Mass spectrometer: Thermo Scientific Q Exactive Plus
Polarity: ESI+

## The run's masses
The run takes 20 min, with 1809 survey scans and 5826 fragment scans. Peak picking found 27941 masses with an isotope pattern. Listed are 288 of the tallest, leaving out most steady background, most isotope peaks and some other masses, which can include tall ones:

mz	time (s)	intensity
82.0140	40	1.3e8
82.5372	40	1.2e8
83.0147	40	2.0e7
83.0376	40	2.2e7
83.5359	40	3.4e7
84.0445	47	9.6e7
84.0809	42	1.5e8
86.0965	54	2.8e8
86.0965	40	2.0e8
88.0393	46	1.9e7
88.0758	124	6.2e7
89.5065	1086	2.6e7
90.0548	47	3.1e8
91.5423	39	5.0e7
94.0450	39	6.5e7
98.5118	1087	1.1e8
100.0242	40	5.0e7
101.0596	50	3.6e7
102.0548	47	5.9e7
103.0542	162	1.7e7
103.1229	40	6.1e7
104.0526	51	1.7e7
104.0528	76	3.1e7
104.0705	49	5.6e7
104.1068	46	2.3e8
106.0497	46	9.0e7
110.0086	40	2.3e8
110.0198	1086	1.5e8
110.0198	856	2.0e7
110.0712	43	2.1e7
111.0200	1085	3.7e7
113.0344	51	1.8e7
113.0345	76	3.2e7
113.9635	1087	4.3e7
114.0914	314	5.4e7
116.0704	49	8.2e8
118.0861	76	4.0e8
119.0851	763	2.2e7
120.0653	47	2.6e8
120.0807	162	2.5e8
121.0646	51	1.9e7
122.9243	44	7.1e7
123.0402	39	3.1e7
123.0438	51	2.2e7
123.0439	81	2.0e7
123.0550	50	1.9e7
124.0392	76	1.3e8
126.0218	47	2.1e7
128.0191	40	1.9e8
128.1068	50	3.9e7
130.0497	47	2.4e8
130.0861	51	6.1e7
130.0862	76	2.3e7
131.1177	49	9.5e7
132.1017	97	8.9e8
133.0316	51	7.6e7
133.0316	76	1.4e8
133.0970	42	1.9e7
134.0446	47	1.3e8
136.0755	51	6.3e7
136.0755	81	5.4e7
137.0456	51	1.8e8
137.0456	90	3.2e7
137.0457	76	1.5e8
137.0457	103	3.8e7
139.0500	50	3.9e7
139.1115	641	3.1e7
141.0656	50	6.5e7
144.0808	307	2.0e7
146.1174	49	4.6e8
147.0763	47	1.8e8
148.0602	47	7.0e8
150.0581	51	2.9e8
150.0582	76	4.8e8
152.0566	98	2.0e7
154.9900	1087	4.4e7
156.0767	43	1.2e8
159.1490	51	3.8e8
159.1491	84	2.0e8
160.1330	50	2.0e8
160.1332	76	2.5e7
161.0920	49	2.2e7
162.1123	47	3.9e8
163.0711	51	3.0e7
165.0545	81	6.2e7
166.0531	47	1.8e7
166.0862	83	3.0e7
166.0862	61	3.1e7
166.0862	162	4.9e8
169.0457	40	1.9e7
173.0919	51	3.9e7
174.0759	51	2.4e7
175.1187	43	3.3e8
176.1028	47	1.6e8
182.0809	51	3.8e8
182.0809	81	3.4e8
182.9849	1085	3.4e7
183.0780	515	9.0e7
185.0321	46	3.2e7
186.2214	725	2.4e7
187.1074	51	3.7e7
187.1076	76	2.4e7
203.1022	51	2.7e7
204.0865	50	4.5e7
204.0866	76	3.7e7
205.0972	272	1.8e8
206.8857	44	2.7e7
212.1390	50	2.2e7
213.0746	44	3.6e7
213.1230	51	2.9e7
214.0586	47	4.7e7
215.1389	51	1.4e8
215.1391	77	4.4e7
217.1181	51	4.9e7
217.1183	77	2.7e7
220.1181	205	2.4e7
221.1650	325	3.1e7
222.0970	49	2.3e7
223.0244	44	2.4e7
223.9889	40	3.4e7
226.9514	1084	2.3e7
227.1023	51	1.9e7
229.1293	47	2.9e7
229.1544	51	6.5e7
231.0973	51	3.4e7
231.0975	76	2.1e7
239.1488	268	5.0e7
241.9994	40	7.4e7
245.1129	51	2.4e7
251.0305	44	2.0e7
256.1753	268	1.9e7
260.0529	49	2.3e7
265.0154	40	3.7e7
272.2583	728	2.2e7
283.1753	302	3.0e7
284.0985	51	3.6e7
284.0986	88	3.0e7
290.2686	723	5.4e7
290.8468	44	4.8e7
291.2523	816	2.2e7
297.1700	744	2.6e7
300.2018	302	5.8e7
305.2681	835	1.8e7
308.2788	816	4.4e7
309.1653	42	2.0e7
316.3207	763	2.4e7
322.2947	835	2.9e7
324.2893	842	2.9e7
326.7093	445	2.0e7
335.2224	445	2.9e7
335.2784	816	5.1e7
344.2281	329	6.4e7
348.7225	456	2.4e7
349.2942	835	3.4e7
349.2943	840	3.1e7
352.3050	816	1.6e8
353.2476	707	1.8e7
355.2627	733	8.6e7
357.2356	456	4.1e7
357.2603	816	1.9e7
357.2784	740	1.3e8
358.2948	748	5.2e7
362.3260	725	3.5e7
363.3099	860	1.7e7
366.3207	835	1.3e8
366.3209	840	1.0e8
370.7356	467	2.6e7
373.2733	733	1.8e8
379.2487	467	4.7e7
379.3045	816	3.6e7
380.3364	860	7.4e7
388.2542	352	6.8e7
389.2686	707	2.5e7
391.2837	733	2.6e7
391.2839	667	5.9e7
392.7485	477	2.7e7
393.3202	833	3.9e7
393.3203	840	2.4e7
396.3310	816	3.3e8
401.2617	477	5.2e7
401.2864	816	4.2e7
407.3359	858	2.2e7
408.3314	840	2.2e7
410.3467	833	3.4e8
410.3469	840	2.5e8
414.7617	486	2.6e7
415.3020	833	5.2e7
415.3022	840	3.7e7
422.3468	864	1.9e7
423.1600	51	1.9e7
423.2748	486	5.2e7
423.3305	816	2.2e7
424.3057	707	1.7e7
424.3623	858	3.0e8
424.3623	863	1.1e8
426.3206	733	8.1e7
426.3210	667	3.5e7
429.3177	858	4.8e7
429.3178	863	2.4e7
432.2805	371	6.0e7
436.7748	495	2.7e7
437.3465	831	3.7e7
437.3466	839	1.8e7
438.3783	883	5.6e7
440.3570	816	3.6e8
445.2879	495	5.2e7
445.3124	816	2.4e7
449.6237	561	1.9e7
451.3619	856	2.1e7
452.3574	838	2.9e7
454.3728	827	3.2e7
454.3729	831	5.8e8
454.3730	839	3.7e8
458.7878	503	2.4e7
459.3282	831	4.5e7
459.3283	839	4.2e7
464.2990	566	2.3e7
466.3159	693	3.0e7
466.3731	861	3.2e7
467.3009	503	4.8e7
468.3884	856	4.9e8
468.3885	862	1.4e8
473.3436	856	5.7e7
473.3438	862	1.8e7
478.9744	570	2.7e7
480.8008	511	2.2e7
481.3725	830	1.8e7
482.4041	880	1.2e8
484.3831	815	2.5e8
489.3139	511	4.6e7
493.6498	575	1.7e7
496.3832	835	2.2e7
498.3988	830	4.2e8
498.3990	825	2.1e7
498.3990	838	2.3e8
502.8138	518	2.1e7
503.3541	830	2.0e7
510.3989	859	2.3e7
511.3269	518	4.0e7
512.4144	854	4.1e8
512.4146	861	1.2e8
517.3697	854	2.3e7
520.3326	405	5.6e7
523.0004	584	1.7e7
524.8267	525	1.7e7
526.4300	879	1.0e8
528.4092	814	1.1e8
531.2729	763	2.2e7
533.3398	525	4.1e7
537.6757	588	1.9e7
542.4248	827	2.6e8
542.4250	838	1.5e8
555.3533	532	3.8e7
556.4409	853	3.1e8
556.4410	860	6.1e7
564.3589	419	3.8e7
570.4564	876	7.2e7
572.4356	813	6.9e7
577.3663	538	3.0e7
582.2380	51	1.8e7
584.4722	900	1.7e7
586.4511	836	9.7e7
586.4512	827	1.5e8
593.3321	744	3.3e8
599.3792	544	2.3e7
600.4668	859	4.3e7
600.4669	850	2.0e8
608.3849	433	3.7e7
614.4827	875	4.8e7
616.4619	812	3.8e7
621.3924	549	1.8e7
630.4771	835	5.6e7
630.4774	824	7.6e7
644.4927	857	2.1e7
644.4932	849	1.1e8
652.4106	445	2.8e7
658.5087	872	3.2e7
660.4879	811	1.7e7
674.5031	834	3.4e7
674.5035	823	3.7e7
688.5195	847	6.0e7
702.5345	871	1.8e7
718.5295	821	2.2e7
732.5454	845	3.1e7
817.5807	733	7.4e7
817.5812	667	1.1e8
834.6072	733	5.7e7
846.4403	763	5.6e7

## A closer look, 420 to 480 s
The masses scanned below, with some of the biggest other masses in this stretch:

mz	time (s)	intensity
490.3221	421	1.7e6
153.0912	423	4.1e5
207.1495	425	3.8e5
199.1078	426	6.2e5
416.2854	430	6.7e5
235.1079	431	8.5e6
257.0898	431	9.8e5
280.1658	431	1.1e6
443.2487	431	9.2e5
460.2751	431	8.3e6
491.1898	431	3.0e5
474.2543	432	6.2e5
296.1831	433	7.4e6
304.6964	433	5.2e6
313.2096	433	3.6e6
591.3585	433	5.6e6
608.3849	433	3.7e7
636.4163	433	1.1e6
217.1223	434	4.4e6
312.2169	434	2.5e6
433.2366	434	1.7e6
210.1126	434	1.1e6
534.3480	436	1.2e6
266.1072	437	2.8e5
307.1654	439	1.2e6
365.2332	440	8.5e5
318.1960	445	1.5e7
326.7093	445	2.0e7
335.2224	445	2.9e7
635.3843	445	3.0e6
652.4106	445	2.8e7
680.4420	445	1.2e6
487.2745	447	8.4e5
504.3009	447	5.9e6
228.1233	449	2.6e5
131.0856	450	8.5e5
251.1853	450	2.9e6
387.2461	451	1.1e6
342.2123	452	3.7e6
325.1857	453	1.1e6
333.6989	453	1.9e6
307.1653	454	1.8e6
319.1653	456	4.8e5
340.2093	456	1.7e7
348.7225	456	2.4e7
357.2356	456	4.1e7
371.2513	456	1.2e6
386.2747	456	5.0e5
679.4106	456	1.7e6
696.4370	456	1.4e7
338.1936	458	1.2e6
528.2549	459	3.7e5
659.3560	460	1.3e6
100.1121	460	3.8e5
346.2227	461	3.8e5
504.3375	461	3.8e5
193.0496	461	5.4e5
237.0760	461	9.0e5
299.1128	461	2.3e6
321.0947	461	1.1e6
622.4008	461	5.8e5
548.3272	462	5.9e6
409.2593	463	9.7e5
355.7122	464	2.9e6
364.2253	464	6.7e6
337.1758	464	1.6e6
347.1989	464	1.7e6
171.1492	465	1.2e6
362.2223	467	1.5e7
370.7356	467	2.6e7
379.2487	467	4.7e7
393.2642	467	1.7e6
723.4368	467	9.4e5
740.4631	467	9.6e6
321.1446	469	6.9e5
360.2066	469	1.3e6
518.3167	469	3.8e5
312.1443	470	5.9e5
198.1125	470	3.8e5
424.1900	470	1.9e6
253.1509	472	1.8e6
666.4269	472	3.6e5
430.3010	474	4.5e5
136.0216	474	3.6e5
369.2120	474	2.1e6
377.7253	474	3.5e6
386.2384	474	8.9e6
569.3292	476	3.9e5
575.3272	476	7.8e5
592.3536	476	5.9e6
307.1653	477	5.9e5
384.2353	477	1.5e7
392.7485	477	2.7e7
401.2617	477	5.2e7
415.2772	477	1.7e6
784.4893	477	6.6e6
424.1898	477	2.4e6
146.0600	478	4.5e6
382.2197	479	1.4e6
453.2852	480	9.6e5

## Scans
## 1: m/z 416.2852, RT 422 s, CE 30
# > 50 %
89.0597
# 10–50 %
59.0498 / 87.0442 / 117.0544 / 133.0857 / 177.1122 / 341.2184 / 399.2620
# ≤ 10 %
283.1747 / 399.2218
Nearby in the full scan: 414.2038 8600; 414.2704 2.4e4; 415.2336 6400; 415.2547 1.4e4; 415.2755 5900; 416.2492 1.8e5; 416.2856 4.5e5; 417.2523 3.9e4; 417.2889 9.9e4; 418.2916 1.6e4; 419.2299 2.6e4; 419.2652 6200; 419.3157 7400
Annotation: Likely formula C18H38O9 ([M+NH4]+, ion C18H42NO9+). Likely class: Organooxygen compounds.
Assigned peaks: 59.0498 C3H7O+; 87.0442 C4H7O2+; 89.0597 C4H9O2+; 117.0544 C5H9O3+; 177.1122 C8H17O4+; 283.1747 C12H27O7+
Ranked candidates for C18H38O9 [M+NH4]+: CC(O)COC(C)COCCOCCOCCOCCOCCOCCO (in silico) (0.13); COCCOCCOCCOCCOCCOCCOCCOCCCO (0.05); COCCOCCOCCOCCOCCOCCOCCOCCOC (0.05); CC(CO)OCC(C)OCCOCCOCCOCCOCCOCCO (in silico) (0.03); not listed (0.74)

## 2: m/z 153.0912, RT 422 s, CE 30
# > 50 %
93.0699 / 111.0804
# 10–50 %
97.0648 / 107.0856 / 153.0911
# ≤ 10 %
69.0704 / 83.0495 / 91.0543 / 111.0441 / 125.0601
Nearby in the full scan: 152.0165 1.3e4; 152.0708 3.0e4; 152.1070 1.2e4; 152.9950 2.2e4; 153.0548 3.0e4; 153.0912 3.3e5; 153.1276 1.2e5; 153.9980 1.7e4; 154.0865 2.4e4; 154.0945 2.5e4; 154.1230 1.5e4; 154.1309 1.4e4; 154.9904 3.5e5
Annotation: The ion is C9H13O2+.
Assigned peaks: 69.0704 C5H9+; 83.0495 C5H7O+; 91.0543 C7H7+; 93.0699 C7H9+; 97.0648 C6H9O+; 107.0856 C8H11+; 111.0441 C6H7O2+; 111.0804 C7H11O+; 125.0601 C7H9O2+; 153.0911 C9H13O2+ (precursor)

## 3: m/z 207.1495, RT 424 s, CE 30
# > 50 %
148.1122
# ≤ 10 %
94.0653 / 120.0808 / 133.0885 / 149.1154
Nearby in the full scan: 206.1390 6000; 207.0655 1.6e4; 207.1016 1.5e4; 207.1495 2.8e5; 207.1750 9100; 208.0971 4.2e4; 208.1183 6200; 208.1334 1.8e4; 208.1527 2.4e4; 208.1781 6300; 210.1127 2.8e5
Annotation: The ion is C12H19N2O+.
Assigned peaks: 148.1122 C10H14N+

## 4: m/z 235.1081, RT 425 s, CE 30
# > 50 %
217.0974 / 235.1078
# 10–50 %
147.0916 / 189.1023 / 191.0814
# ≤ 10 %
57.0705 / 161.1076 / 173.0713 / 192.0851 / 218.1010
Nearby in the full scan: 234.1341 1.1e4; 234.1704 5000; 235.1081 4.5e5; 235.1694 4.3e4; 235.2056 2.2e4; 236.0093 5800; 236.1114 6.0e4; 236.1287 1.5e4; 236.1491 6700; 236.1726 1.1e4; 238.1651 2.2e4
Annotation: The ion is C12H15N2O3+.
Assigned peaks: 147.0916 C9H11N2+; 173.0713 C10H9N2O+; 189.1023 C11H13N2O+; 191.0814 C10H11N2O2+; 217.0974 C12H13N2O2+; 235.1078 C12H15N2O3+ (precursor)

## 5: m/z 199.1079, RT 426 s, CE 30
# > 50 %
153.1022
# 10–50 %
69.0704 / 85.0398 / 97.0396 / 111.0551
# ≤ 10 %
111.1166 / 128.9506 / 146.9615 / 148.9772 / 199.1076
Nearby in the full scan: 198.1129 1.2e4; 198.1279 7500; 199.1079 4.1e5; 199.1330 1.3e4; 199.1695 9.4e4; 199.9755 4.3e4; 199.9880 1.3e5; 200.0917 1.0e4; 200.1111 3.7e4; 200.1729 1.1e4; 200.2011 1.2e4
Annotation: Likely formula C9H14N2O3 ([M+H]+, ion C9H15N2O3+). Likely class: Carboxylic acids and derivatives.
Assigned peaks: 69.0704 C5H9+; 85.0398 C3H5N2O+; 97.0396 C4H5N2O+; 111.0551 C5H7N2O+; 111.1166 C8H15+; 153.1022 C8H13N2O+; 199.1076 C9H15N2O3+ (precursor)
Ranked candidates for C9H14N2O3 [M+H]+: 2-[(2-isocyanoacetyl)amino]-4-methylpentanoic acid, [C-]#[N+]CC(=O)NC(CC(C)C)C(=O)O (0.25); 4-methyl-2-(2-oxo-1H-imidazol-3-yl)pentanoic acid, CC(C)CC(C(=O)O)n1cc[nH]c1=O (0.07); not listed (0.68)

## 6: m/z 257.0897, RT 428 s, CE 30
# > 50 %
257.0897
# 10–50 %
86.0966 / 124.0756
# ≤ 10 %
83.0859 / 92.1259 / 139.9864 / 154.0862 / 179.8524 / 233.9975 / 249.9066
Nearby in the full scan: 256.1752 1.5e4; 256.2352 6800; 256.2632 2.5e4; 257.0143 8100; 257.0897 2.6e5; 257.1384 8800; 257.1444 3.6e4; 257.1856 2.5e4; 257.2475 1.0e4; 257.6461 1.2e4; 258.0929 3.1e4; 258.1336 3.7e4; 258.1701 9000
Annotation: Comes out with scan 4, and together they fit one molecule, C12H14N2O3, as [M+H]+ there and [M+Na]+ here. Tentatively 4-(2-hydroxyethyl)-6,7-dimethyl-1H-quinoxaline-2,3-dione, Cc1cc2[nH]c(=O)c(=O)n(CCO)c2cc1C (C12H14N2O3, [M+Na]+). This ion alone may not settle the call.
Assigned peaks: 83.0859 C6H11+; 124.0756 C7H10NO+; 154.0862 C8H12NO2+; 257.0897 C12H14N2NaO3+ (precursor)

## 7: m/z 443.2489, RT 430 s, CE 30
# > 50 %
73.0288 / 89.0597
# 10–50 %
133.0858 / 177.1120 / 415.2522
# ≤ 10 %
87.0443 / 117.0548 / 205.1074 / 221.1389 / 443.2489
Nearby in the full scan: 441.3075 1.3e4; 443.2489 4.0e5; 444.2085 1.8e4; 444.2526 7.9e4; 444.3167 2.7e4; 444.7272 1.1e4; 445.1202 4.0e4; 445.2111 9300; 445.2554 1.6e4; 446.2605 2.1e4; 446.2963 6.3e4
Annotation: Likely formula C19H38O11 ([M+H]+, ion C19H39O11+).
Assigned peaks: 73.0288 C3H5O2+; 87.0443 C4H7O2+; 89.0597 C4H9O2+; 117.0548 C5H9O3+; 177.1120 C8H17O4+; 205.1074 C9H17O5+; 415.2522 C18H39O10+; 443.2489 C19H39O11+ (precursor)
Ranked candidates for C19H38O11 [M+H]+: O=COCCOCCOCCOCCOCCOCCOCCOCCOCCO (in silico) (0.17); O=C(O)CCOCCOCCOCCOCCOCCOCCOCCOCCO (0.05); not listed (0.78)

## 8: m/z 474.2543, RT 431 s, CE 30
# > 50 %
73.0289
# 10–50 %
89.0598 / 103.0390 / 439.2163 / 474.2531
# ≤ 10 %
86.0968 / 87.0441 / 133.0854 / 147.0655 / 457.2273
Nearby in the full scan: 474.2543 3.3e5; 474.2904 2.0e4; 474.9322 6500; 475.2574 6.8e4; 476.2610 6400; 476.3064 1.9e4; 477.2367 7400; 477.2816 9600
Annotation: The ion is C19H40NO12+. Likely class: Carboxylic acids and derivatives.
Assigned peaks: 73.0289 C3H5O2+; 87.0441 C4H7O2+; 89.0598 C4H9O2+; 103.0390 C4H7O3+; 147.0655 C6H11O4+; 439.2163 C19H35O11+; 457.2273 C19H37O12+; 474.2531 C19H40NO12+ (precursor)

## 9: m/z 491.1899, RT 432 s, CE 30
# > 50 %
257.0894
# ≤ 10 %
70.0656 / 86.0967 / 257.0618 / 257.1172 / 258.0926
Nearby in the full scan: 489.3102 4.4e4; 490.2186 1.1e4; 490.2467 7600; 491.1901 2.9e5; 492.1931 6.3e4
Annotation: Comes out with scan 6, and together they fit one molecule, C12H14N2O3, as [M+Na]+ there and [2M+Na]+ here. From this scan alone: The ion is C21H32KN4O7+. This ion alone may not settle the call.
Assigned peaks: 257.0894 C9H18KN2O4+

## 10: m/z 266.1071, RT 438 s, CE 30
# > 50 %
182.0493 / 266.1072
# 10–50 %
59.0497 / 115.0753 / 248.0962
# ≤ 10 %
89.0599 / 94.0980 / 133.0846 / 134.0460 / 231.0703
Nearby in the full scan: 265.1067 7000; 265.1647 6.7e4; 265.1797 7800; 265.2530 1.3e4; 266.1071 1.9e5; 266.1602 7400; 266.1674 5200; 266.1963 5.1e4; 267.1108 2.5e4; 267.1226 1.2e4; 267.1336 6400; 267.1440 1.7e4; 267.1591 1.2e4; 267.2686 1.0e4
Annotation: Likely CSc1nc(NCC=C(C)CO)c2[nH]cnc2n1 (C11H15N5OS, [M+H]+). Likely class: Imidazopyrimidines.
Assigned peaks: 59.0497 C3H7O+; 182.0493 C6H8N5S+ (piece *Nc1nc(SC)nc2nc[nH]c12); 231.0703 C11H11N4S+; 248.0962 C11H14N5S+; 266.1072 C11H16N5OS+ (precursor)
Ranked candidates for C11H15N5OS [M+H]+: CSc1nc(NCC=C(C)CO)c2[nH]cnc2n1 (0.78); not listed (0.22)

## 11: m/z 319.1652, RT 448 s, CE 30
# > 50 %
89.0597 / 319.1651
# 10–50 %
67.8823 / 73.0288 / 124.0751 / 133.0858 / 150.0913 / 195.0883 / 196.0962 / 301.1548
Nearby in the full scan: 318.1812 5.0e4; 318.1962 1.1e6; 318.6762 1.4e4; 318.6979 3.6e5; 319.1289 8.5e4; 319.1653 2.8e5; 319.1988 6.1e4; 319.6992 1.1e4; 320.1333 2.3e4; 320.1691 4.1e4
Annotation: Likely formula C17H22N2O4 ([M+H]+, ion C17H23N2O4+). The spectrum may be mixed.
Assigned peaks: 73.0288 C3H5O2+; 124.0751 C7H10NO+; 150.0913 C9H12NO+; 195.0883 C10H13NO3+•; 196.0962 C10H14NO3+; 301.1548 C17H21N2O3+; 319.1651 C17H23N2O4+ (precursor)

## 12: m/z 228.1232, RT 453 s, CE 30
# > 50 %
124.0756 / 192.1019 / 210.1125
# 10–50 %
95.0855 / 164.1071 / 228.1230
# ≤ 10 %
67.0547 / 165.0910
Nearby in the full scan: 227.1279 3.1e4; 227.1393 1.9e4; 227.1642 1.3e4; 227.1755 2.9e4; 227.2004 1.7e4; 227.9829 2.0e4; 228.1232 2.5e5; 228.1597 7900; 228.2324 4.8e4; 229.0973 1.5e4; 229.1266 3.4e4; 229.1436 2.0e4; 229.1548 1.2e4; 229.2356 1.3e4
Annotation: Likely formula C11H17NO4 ([M+H]+, ion C11H18NO4+).
Assigned peaks: 67.0547 C5H7+; 95.0855 C7H11+; 124.0756 C7H10NO+; 164.1071 C10H14NO+; 165.0910 C10H13O2+; 192.1019 C11H14NO2+; 210.1125 C11H16NO3+; 228.1230 C11H18NO4+ (precursor)

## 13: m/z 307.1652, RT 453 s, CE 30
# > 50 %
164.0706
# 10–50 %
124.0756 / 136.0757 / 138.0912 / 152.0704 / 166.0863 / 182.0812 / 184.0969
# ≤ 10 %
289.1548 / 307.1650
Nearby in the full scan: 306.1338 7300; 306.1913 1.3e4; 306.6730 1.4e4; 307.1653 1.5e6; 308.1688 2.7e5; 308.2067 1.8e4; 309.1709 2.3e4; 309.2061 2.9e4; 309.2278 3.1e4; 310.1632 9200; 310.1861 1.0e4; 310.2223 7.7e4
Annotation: The ion is C16H23N2O4+.
Assigned peaks: 124.0756 C7H10NO+; 136.0757 C8H10NO+; 138.0912 C8H12NO+; 152.0704 C8H10NO2+; 164.0706 C9H10NO2+; 166.0863 C9H12NO2+; 182.0812 C9H12NO3+; 184.0969 C9H14NO3+; 289.1548 C16H21N2O3+; 307.1650 C16H23N2O4+ (precursor)

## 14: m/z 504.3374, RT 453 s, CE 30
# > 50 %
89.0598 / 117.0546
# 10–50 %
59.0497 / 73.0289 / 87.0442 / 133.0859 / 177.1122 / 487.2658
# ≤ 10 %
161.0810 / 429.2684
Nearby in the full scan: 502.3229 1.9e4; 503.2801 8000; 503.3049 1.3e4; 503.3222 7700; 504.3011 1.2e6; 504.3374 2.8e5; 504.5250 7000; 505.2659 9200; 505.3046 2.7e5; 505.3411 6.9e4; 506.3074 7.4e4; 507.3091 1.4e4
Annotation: Likely formula C22H46O11 ([M+NH4]+, ion C22H50NO11+). Likely class: Organooxygen compounds.
Assigned peaks: 59.0497 C3H7O+; 73.0289 C3H5O2+; 87.0442 C4H7O2+; 89.0598 C4H9O2+; 117.0546 C5H9O3+; 161.0810 C7H13O4+; 177.1122 C8H17O4+; 429.2684 C19H41O10+
Ranked candidates for C22H46O11 [M+NH4]+: CC(O)COC(C)COCCOCCOCCOCCOCCOCCOCCOCCO (in silico) (0.09); CC(CO)OCC(C)OCCOCCOCCOCCOCCOCCOCCOCCO (in silico) (0.05); not listed (0.86)

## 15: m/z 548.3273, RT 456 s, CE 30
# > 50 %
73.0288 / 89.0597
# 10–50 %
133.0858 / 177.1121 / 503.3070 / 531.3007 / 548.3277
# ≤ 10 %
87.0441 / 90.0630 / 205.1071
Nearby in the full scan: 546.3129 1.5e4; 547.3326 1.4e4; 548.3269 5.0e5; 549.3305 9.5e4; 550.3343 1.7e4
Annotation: Likely formula C23H46O13 ([M+NH4]+, ion C23H50NO13+). Likely class: Carboxylic acids and derivatives.
Assigned peaks: 73.0288 C3H5O2+; 87.0441 C4H7O2+; 89.0597 C4H9O2+; 177.1121 C8H17O4+; 205.1071 C9H17O5+; 503.3070 C22H47O12+; 531.3007 C23H47O13+; 548.3277 C23H50NO13+ (precursor)
Ranked candidates for C23H46O13 [M+NH4]+: O=COCCOCCOCCOCCOCCOCCOCCOCCOCCOCCOCCO (in silico) (0.20); not listed (0.80)

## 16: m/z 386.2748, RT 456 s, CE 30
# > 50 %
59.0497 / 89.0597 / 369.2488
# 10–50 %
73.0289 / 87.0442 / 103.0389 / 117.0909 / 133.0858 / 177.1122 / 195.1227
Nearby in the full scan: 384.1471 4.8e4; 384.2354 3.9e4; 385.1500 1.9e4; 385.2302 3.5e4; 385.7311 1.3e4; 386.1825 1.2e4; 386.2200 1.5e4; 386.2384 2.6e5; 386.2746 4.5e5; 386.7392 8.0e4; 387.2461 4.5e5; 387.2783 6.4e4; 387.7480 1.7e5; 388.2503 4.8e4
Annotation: Likely formula C17H36O8 ([M+NH4]+, ion C17H40NO8+). Likely class: Organooxygen compounds.
Assigned peaks: 59.0497 C3H7O+; 73.0289 C3H5O2+; 87.0442 C4H7O2+; 89.0597 C4H9O2+; 103.0389 C4H7O3+; 117.0909 C6H13O2+; 177.1122 C8H17O4+; 195.1227 C8H19O5+; 369.2488 C17H37O8+
Ranked candidates for C17H36O8 [M+NH4]+: CC(CO)OCC(C)OCC(C)OCCOCCOCCOCCO (in silico) (0.15); CCCOCCOCCOCCOCCOCCOCCOCCO (0.04); not listed (0.81)

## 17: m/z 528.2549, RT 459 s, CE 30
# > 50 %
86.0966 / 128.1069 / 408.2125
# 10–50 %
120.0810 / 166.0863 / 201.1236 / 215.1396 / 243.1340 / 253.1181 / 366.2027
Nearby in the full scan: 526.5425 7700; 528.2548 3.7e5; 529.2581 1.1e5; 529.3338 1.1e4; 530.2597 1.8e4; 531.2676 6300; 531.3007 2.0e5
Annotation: Likely formula C24H37N3O10 ([M+H]+, ion C24H38N3O10+).
Assigned peaks: 86.0966 C5H12N+; 120.0810 C8H10N+; 128.1069 C7H14NO+; 166.0863 C9H12NO2+; 201.1236 C9H17N2O3+; 215.1396 C10H19N2O3+; 243.1340 C11H19N2O4+; 253.1181 C12H17N2O4+; 366.2027 C18H28N3O5+; 408.2125 C20H30N3O6+
Ranked candidates for C24H37N3O10 [M+H]+: CC(C)CC(NC1OC(CO)C(O)C(O)C1O)C(=O)NC(CO)C(=O)NC(Cc1ccccc1)C(=O)O (in silico) (0.10); not listed (0.90)

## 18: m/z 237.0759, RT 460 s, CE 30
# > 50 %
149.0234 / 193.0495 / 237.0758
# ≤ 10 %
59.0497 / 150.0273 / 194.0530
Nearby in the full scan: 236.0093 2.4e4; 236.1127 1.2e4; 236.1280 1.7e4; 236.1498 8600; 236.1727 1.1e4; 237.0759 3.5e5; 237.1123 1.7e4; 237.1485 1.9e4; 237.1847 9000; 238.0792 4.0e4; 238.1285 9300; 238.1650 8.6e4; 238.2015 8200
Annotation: The ion is C12H13O5+.
Assigned peaks: 149.0234 C8H5O3+; 193.0495 C10H9O4+; 237.0758 C12H13O5+ (precursor)

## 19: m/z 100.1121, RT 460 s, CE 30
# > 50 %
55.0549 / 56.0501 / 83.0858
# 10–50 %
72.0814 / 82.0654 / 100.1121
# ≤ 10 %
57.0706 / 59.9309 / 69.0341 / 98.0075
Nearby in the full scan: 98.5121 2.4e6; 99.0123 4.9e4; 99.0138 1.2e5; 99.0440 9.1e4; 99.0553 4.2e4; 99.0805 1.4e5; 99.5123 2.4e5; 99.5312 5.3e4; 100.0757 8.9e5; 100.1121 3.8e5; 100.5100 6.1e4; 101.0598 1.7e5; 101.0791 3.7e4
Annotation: Likely formula C6H13N ([M+H]+, ion C6H14N+).
Assigned peaks: 55.0549 C4H7+; 56.0501 C3H6N+; 57.0706 C4H9+; 72.0814 C4H10N+; 83.0858 C6H11+; 100.1121 C6H14N+ (precursor)
Ranked candidates for C6H13N [M+H]+: Cyclohexylamine, NC1CCCCC1 (0.44); not listed (0.56)

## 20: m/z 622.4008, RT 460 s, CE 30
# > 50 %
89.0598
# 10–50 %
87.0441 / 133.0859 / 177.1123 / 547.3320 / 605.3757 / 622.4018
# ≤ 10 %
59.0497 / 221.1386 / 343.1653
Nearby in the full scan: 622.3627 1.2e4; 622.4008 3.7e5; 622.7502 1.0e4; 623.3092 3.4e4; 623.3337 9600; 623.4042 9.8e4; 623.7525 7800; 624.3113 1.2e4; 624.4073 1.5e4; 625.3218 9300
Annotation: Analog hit: dodecaethylene glycol | OCCOCCOCCOCCOCCOCCOCCOCCOCCOCCOCCOCCO | [M+NH4]+ | delta +58.0419 | +C3H6O. Ion C27H60NO14+, neutral C27H56O14. The formula is firmer than the structure.
Assigned peaks: 87.0441 C4H7O2+; 89.0598 C4H9O2+; 177.1123 C8H17O4+; 221.1386 C10H21O5+; 547.3320 C24H51O13+; 605.3757 C27H57O14+; 622.4018 C27H60NO14+ (precursor)

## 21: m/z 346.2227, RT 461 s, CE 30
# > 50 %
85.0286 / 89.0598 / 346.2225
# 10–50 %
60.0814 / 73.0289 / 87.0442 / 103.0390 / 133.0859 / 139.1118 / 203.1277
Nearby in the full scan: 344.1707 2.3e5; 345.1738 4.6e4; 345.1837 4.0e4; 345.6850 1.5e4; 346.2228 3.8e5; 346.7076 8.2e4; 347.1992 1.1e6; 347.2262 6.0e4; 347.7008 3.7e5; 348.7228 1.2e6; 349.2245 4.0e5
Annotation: Level 3: CAR 10:1;O2 | C17H31NO6 | [M+H]+. The places of the oxygens and of any double bond are not determined.
Assigned peaks: 60.0814 C3H10N+; 73.0289 C3H5O2+; 85.0286 C4H5O2+; 87.0442 C4H7O2+; 89.0598 C4H9O2+; 103.0390 C4H7O3+; 139.1118 C9H15O+; 203.1277 C10H19O4+; 346.2225 C17H32NO6+ (precursor)

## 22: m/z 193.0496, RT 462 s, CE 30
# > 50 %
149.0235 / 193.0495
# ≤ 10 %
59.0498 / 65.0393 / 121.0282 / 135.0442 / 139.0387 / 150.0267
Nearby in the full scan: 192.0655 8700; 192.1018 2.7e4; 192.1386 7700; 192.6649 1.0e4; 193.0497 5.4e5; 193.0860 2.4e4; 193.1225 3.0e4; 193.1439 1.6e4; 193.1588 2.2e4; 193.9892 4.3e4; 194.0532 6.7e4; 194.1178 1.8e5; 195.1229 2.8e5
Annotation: The ion is C10H9O4+.
Assigned peaks: 139.0387 C7H7O3+; 149.0235 C8H5O3+; 193.0495 C10H9O4+ (precursor)

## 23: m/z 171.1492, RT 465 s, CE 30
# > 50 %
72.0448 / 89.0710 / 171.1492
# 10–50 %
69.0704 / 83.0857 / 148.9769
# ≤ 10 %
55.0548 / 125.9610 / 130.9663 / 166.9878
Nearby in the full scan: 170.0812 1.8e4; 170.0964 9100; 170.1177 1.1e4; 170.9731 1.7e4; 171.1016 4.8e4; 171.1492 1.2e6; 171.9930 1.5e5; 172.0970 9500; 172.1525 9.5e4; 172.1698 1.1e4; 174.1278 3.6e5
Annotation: Likely formula C9H18N2O ([M+H]+, ion C9H19N2O+).
Assigned peaks: 55.0548 C4H7+; 69.0704 C5H9+; 72.0448 C3H6NO+; 83.0857 C6H11+; 89.0710 C3H9N2O+; 171.1492 C9H19N2O+ (precursor)
Ranked candidates for C9H18N2O [M+H]+: 3-Cyclohexyl-1,1-dimethylurea, CN(C)C(=O)NC1CCCCC1 (0.28); not listed (0.72)

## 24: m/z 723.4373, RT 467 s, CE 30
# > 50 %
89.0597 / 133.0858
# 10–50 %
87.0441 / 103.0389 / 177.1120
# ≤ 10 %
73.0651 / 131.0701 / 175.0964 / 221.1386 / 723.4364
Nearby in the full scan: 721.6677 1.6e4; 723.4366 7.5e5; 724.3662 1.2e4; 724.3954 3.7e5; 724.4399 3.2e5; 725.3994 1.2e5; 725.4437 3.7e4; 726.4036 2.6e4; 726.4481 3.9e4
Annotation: HO-PEG16-OH, OCCOCCOCCOCCOCCOCCOCCOCCOCCOCCOCCOCCOCCOCCOCCOCCO; C32H66O17, [M+H]+. No standard was run. Likely class: Organooxygen compounds.
Assigned peaks: 87.0441 C4H7O2+; 89.0597 C4H9O2+ (piece *CCOCCO); 103.0389 C4H7O3+; 131.0701 C6H11O3+; 175.0964 C8H15O4+; 177.1120 C8H17O4+ (piece *CCOCCOCCOCCO); 221.1386 C10H21O5+ (piece *CCOCCOCCOCCOCCO); 723.4364 C32H67O17+ (precursor)
Ranked candidates for C32H66O17 [M+H]+: HO-PEG16-OH, OCCOCCOCCOCCOCCOCCOCCOCCOCCOCCOCCOCCOCCOCCOCCOCCO (0.94); not listed (0.06)

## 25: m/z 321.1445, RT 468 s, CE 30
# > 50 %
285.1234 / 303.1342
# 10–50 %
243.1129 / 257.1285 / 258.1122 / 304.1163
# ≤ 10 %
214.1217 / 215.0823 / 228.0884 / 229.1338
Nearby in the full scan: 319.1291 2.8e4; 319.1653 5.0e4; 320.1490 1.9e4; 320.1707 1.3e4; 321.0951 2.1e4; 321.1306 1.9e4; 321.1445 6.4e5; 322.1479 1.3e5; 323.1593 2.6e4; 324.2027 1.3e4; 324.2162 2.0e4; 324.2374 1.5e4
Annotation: Likely formula C16H20N2O5 ([M+H]+, ion C16H21N2O5+).
Assigned peaks: 243.1129 C14H15N2O2+; 257.1285 C15H17N2O2+; 258.1122 C15H16NO3+; 285.1234 C16H17N2O3+; 303.1342 C16H19N2O4+

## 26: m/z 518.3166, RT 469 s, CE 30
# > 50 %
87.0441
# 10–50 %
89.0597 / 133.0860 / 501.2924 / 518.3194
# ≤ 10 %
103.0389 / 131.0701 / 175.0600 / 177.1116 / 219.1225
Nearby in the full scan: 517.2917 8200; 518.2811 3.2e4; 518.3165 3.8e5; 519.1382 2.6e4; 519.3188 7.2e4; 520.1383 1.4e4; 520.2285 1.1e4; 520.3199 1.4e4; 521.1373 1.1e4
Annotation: Likely formula C22H44O12 ([M+NH4]+, ion C22H48NO12+). Likely class: Carboxylic acids and derivatives.
Assigned peaks: 87.0441 C4H7O2+; 89.0597 C4H9O2+; 103.0389 C4H7O3+; 175.0600 C7H11O5+; 177.1116 C8H17O4+; 501.2924 C22H45O12+; 518.3194 C22H48NO12+ (precursor)
Ranked candidates for C22H44O12 [M+NH4]+: CC(=O)OCCOCCOCCOCCOCCOCCOCCOCCOCCOCCO (in silico) (0.21); COC(=O)CCOCCOCCOCCOCCOCCOCCOCCOCCOCCO (0.03); not listed (0.76)

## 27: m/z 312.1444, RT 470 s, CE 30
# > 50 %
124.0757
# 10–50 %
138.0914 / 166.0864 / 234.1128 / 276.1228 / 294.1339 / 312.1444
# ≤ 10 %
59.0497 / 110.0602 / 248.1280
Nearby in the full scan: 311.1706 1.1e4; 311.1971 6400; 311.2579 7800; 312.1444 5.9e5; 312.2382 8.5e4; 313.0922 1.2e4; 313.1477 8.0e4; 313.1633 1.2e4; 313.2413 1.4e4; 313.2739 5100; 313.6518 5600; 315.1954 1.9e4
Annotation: The ion is C15H22NO6+.
Assigned peaks: 59.0497 C3H7O+; 110.0602 C6H8NO+; 124.0757 C7H10NO+; 138.0914 C8H12NO+; 166.0864 C9H12NO2+; 234.1128 C13H16NO3+; 248.1280 C14H18NO3+; 276.1228 C15H18NO4+; 294.1339 C15H20NO5+; 312.1444 C15H22NO6+ (precursor)

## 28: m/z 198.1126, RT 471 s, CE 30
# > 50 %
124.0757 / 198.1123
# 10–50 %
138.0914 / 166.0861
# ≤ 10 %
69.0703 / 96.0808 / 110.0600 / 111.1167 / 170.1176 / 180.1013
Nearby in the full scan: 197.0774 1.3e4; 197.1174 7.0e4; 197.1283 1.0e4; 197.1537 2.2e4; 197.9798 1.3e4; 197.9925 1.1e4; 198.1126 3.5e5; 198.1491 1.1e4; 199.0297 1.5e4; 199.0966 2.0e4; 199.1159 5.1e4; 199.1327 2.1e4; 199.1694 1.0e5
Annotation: Likely formula C10H15NO3 ([M+H]+, ion C10H16NO3+).
Assigned peaks: 69.0703 C5H9+; 96.0808 C6H10N+; 110.0600 C6H8NO+; 124.0757 C7H10NO+; 138.0914 C8H12NO+; 166.0861 C9H12NO2+; 198.1123 C10H16NO3+ (precursor)

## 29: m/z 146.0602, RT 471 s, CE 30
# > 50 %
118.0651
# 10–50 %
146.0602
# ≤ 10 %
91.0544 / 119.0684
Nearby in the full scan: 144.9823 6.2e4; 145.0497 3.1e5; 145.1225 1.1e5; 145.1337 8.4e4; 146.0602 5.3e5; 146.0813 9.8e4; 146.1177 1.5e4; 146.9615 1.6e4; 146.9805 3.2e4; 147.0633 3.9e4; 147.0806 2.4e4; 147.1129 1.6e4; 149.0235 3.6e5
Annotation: The ion is C9H8NO+.
Assigned peaks: 91.0544 C7H7+; 118.0651 C8H8N+; 146.0602 C9H8NO+ (precursor)

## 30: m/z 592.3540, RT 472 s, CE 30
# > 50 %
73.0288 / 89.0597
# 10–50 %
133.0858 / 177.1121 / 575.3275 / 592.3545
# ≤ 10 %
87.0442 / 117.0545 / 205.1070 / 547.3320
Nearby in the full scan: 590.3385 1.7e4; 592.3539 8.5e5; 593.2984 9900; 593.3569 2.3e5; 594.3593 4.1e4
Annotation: Likely formula C25H50O14 ([M+NH4]+, ion C25H54NO14+). Likely class: Carboxylic acids and derivatives.
Assigned peaks: 73.0288 C3H5O2+; 87.0442 C4H7O2+; 89.0597 C4H9O2+; 177.1121 C8H17O4+; 205.1070 C9H17O5+; 547.3320 C24H51O13+; 575.3275 C25H51O14+; 592.3545 C25H54NO14+ (precursor)
Ranked candidates for C25H50O14 [M+NH4]+: O=COCCOCCOCCOCCOCCOCCOCCOCCOCCOCCOCCOCCO (in silico) (0.19); COC(=O)COCCOCCOCCOCCOCCOCCOCCOCCOCCOCCOCCO (0.05); O=C(O)CCOCCOCCOCCOCCOCCOCCOCCOCCOCCOCCOCCO (0.04); not listed (0.72)

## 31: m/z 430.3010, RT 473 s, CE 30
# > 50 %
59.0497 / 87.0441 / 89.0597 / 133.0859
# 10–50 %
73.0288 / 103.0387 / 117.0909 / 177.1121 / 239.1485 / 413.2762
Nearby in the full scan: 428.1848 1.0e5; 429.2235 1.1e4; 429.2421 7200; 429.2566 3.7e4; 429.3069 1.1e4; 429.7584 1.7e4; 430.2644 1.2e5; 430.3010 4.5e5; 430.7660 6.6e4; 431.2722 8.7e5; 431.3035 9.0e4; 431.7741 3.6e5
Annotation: Likely formula C19H40O9 ([M+NH4]+, ion C19H44NO9+). Likely class: Organooxygen compounds.
Assigned peaks: 59.0497 C3H7O+; 73.0288 C3H5O2+; 87.0441 C4H7O2+; 89.0597 C4H9O2+; 103.0387 C4H7O3+; 117.0909 C6H13O2+; 177.1121 C8H17O4+; 239.1485 C10H23O6+
Ranked candidates for C19H40O9 [M+NH4]+: CC(CO)OCC(C)OCC(C)OCCOCCOCCOCCOCCO (in silico) (0.15); not listed (0.85)

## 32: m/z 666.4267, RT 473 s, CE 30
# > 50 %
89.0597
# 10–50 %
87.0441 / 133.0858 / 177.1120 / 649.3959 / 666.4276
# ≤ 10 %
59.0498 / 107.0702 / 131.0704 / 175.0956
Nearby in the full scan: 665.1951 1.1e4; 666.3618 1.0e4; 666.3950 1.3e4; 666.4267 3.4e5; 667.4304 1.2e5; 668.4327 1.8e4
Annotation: Level 3: related to the [M+NH4]+ ion of HO-PEG13-OH, OCCOCCOCCOCCOCCOCCOCCOCCOCCOCCOCCOCCOCCO, with +C3H6O (+58.0419 Da). Formula C29H60O15, [M+NH4]+. The link is tentative.
Assigned peaks: 87.0441 C4H7O2+; 89.0597 C4H9O2+; 177.1120 C8H17O4+; 666.4276 C29H64NO15+ (precursor)

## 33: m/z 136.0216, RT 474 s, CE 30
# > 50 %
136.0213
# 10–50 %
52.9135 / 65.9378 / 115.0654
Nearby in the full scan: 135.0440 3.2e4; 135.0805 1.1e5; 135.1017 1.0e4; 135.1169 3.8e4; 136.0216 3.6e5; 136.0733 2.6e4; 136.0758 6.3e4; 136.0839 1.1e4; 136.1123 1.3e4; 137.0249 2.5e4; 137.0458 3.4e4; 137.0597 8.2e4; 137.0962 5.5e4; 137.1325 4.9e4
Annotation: Ion formula probably C7H6NS+.

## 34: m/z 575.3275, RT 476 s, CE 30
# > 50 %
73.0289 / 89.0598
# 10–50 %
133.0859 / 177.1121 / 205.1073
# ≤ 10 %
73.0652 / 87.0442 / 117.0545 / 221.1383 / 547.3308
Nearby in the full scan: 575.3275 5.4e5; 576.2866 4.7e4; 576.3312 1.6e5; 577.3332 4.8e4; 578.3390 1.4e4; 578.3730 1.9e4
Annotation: Elutes with scan 30, and the two masses fit one molecule, C25H50O14, as [M+NH4]+ there and [M+H]+ here. The ion is then C25H51O14+.
Assigned peaks: 73.0289 C3H5O2+; 87.0442 C4H7O2+; 89.0598 C4H9O2+; 117.0545 C5H9O3+; 177.1121 C8H17O4+; 205.1073 C9H17O5+

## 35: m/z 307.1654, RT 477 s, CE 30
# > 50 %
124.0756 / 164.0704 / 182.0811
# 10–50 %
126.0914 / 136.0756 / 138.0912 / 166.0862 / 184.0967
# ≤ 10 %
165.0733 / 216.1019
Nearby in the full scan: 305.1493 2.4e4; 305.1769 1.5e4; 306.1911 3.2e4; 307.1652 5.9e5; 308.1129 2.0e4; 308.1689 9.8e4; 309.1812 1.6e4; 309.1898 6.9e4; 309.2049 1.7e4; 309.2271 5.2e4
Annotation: Best formula C16H22N2O4 as [M+H]+; not identified further.
Assigned peaks: 124.0756 C7H10NO+; 126.0914 C7H12NO+; 136.0756 C8H10NO+; 138.0912 C8H12NO+; 164.0704 C9H10NO2+; 166.0862 C9H12NO2+; 182.0811 C9H12NO3+; 184.0967 C9H14NO3+; 216.1019 C13H14NO2+

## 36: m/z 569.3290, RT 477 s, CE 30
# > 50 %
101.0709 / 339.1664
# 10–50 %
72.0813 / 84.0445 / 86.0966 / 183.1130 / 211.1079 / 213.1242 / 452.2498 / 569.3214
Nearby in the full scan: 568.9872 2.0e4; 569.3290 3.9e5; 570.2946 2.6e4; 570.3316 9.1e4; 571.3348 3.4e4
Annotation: Likely formula C26H44N6O8 ([M+H]+, ion C26H45N6O8+). Likely class: Polypeptides.
Assigned peaks: 72.0813 C4H10N+; 84.0445 C4H6NO+; 86.0966 C5H12N+; 101.0709 C4H9N2O+; 183.1130 C9H15N2O2+; 211.1079 C10H15N2O3+; 213.1242 C10H17N2O3+; 339.1664 C15H23N4O5+; 452.2498 C21H34N5O6+
Ranked candidates for C26H44N6O8 [M+H]+: CCC(C)C(NC(=O)C(CCC(N)=O)NC(=O)C(NC(=O)C1CCC(=O)N1)C(C)C)C(=O)NC(C(=O)O)C(C)C (in silico) (0.06); CC(C)CC(NC(=O)C(CCC(N)=O)NC(=O)C(NC(=O)C1CCC(=O)N1)C(C)C)C(=O)NC(C(=O)O)C(C)C (in silico) (0.05); not listed (0.89)

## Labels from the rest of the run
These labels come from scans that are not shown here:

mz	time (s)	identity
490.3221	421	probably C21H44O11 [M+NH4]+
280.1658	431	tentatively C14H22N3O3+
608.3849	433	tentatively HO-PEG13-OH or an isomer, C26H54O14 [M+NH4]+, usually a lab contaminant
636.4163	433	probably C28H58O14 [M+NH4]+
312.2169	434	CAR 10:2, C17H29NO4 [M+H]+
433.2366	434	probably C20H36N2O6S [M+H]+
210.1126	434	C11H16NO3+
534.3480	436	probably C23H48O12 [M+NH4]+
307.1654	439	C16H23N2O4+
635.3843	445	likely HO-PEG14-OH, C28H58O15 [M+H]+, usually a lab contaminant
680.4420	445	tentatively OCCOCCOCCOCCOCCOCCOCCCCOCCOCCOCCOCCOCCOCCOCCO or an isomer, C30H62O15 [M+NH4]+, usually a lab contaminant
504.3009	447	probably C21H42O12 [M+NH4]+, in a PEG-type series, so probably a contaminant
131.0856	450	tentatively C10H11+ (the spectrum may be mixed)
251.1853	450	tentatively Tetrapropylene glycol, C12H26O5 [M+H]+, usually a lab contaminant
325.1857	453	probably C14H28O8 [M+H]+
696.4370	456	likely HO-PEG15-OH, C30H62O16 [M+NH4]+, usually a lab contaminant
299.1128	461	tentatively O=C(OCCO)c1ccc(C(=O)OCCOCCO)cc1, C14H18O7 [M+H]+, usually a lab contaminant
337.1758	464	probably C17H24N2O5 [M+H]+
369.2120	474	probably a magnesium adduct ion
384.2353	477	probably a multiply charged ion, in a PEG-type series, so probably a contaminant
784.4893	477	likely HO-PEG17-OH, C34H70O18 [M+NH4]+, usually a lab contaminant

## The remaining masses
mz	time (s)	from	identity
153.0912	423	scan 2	C9H13O2+
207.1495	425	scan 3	C12H19N2O+
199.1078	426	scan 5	probably C9H14N2O3 [M+H]+
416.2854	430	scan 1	probably C18H38O9 [M+NH4]+
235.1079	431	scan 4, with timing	probably [M+H]+ of the molecule that gives 257.0898 (C12H14N2O3)
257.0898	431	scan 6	tentatively 4-(2-hydroxyethyl)-6,7-dimethyl-1H-quinoxaline-2,3-dione, C12H14N2O3 [M+Na]+
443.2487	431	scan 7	probably C19H38O11 [M+H]+
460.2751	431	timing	probably [M+NH4]+ of the molecule that gives 443.2487 (C19H38O11)
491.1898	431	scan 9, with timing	probably C21H32KN4O7+, though it may just be [2M+Na]+ of the molecule that gives 257.0898 (C12H14N2O3)
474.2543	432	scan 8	C19H40NO12+
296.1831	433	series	likely a PEG-type polymer or detergent, one of a series with steps of C2H4O
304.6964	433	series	likely a PEG-type polymer or detergent, one of a series with steps of C2H4O
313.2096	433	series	likely a PEG-type polymer or detergent, one of a series with steps of C2H4O
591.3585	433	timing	probably [M+H]+ of the molecule that gives 608.3849 (tentatively HO-PEG13-OH or an isomer), usually a lab contaminant
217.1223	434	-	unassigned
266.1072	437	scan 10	likely CSc1nc(NCC=C(C)CO)c2[nH]cnc2n1, C11H15N5OS [M+H]+
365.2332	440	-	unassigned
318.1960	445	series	likely a PEG-type polymer or detergent, one of a series with steps of C2H4O
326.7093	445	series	likely a PEG-type polymer or detergent, one of a series with steps of C2H4O
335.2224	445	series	likely a PEG-type polymer or detergent, one of a series with steps of C2H4O
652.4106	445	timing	probably [M+NH4]+ of the molecule that gives 635.3843 (likely HO-PEG14-OH), usually a lab contaminant
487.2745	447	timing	probably [M+H]+ of the molecule that gives 504.3009 (C21H42O12), in a PEG-type series, so probably a contaminant
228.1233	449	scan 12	probably C11H17NO4 [M+H]+
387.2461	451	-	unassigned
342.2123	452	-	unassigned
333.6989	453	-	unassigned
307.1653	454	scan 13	C16H23N2O4+
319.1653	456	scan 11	probably C17H22N2O4 [M+H]+ (the spectrum may be mixed)
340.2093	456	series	likely a PEG-type polymer or detergent, one of a series with steps of C2H4O
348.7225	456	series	likely a PEG-type polymer or detergent, one of a series with steps of C2H4O
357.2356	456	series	likely a PEG-type polymer or detergent, one of a series with steps of C2H4O
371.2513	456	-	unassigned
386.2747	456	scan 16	probably C17H36O8 [M+NH4]+
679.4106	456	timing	probably [M+H]+ of the molecule that gives 696.4370 (likely HO-PEG15-OH), usually a lab contaminant
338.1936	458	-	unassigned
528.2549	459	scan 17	probably C24H37N3O10 [M+H]+
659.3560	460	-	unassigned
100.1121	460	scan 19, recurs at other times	probably C6H13N [M+H]+ (perhaps background, or a peak's tail)
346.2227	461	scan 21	CAR 10:1;O2, C17H31NO6 [M+H]+
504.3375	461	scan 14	probably C22H46O11 [M+NH4]+
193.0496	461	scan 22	C10H9O4+
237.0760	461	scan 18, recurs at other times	C12H13O5+ (perhaps background, or a peak's tail)
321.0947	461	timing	probably [M+Na]+ of the molecule that gives 299.1128 (tentatively O=C(OCCO)c1ccc(C(=O)OCCOCCO)cc1), usually a lab contaminant
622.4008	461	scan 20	probably C27H56O14 [M+NH4]+
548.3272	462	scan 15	probably C23H46O13 [M+NH4]+, in a PEG-type series, so probably a contaminant
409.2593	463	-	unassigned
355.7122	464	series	likely a PEG-type polymer or detergent, one of a series with steps of C2H4O
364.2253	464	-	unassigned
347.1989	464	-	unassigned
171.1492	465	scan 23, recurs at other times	probably C9H18N2O [M+H]+ (perhaps background, or a peak's tail)
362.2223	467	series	likely a PEG-type polymer or detergent, one of a series with steps of C2H4O
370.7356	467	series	likely a PEG-type polymer or detergent, one of a series with steps of C2H4O
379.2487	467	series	likely a PEG-type polymer or detergent, one of a series with steps of C2H4O
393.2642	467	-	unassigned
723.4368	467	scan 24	HO-PEG16-OH, C32H66O17 [M+H]+, usually a lab contaminant
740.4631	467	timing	probably [M+NH4]+ of the molecule that gives 723.4368 (HO-PEG16-OH), usually a lab contaminant
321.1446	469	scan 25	probably C16H20N2O5 [M+H]+
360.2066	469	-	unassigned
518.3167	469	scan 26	probably C22H44O12 [M+NH4]+
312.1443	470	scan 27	C15H22NO6+
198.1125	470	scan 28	probably C10H15NO3 [M+H]+
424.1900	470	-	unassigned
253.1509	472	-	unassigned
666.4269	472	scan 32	probably C29H60O15 [M+NH4]+
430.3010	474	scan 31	probably C19H40O9 [M+NH4]+
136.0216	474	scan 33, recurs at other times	tentatively C7H6NS+ (perhaps background, or a peak's tail)
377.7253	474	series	likely a PEG-type polymer or detergent, one of a series with steps of C2H4O
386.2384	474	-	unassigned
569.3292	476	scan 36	probably C26H44N6O8 [M+H]+
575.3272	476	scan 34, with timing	probably [M+H]+ of the molecule that gives 592.3536 (C25H50O14), in a PEG-type series, so probably a contaminant
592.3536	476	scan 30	probably C25H50O14 [M+NH4]+, in a PEG-type series, so probably a contaminant
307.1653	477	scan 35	probably C16H22N2O4 [M+H]+
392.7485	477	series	likely a PEG-type polymer or detergent, one of a series with steps of C2H4O
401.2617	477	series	likely a PEG-type polymer or detergent, one of a series with steps of C2H4O
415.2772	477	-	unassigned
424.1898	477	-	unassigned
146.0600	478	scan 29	C9H8NO+
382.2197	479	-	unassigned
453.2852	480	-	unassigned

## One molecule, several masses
- At 431 s, 2 masses probably come from one molecule, tentatively 4-(2-hydroxyethyl)-6,7-dimethyl-1H-quinoxaline-2,3-dione (C12H14N2O3): 257.0898 [M+Na]+ and 235.1079 [M+H]+.
- At 431 s, 2 masses probably come from one molecule, C19H38O11: 443.2487 [M+H]+ and 460.2751 [M+NH4]+.
- At 433 s, 2 masses probably come from one molecule, tentatively HO-PEG13-OH or an isomer (C26H54O14), usually a lab contaminant: 608.3849 [M+NH4]+ and 591.3585 [M+H]+.
- At 445 s, 2 masses probably come from one molecule, likely HO-PEG14-OH (C28H58O15), usually a lab contaminant: 635.3843 [M+H]+ and 652.4106 [M+NH4]+.
- At 447 s, 2 masses probably come from one molecule, C21H42O12, in a PEG-type series, so probably a contaminant: 504.3009 [M+NH4]+ and 487.2745 [M+H]+.
- At 456 s, 2 masses probably come from one molecule, likely HO-PEG15-OH (C30H62O16), usually a lab contaminant: 696.4370 [M+NH4]+ and 679.4106 [M+H]+.
- At 461 s, 2 masses probably come from one molecule, tentatively O=C(OCCO)c1ccc(C(=O)OCCOCCO)cc1 (C14H18O7), usually a lab contaminant: 299.1128 [M+H]+ and 321.0947 [M+Na]+.
- At 467 s, 2 masses probably come from one molecule, HO-PEG16-OH (C32H66O17), usually a lab contaminant: 723.4368 [M+H]+ and 740.4631 [M+NH4]+.
- At 476 s, 2 masses probably come from one molecule, C25H50O14, in a PEG-type series, so probably a contaminant: 592.3536 [M+NH4]+ and 575.3272 [M+H]+.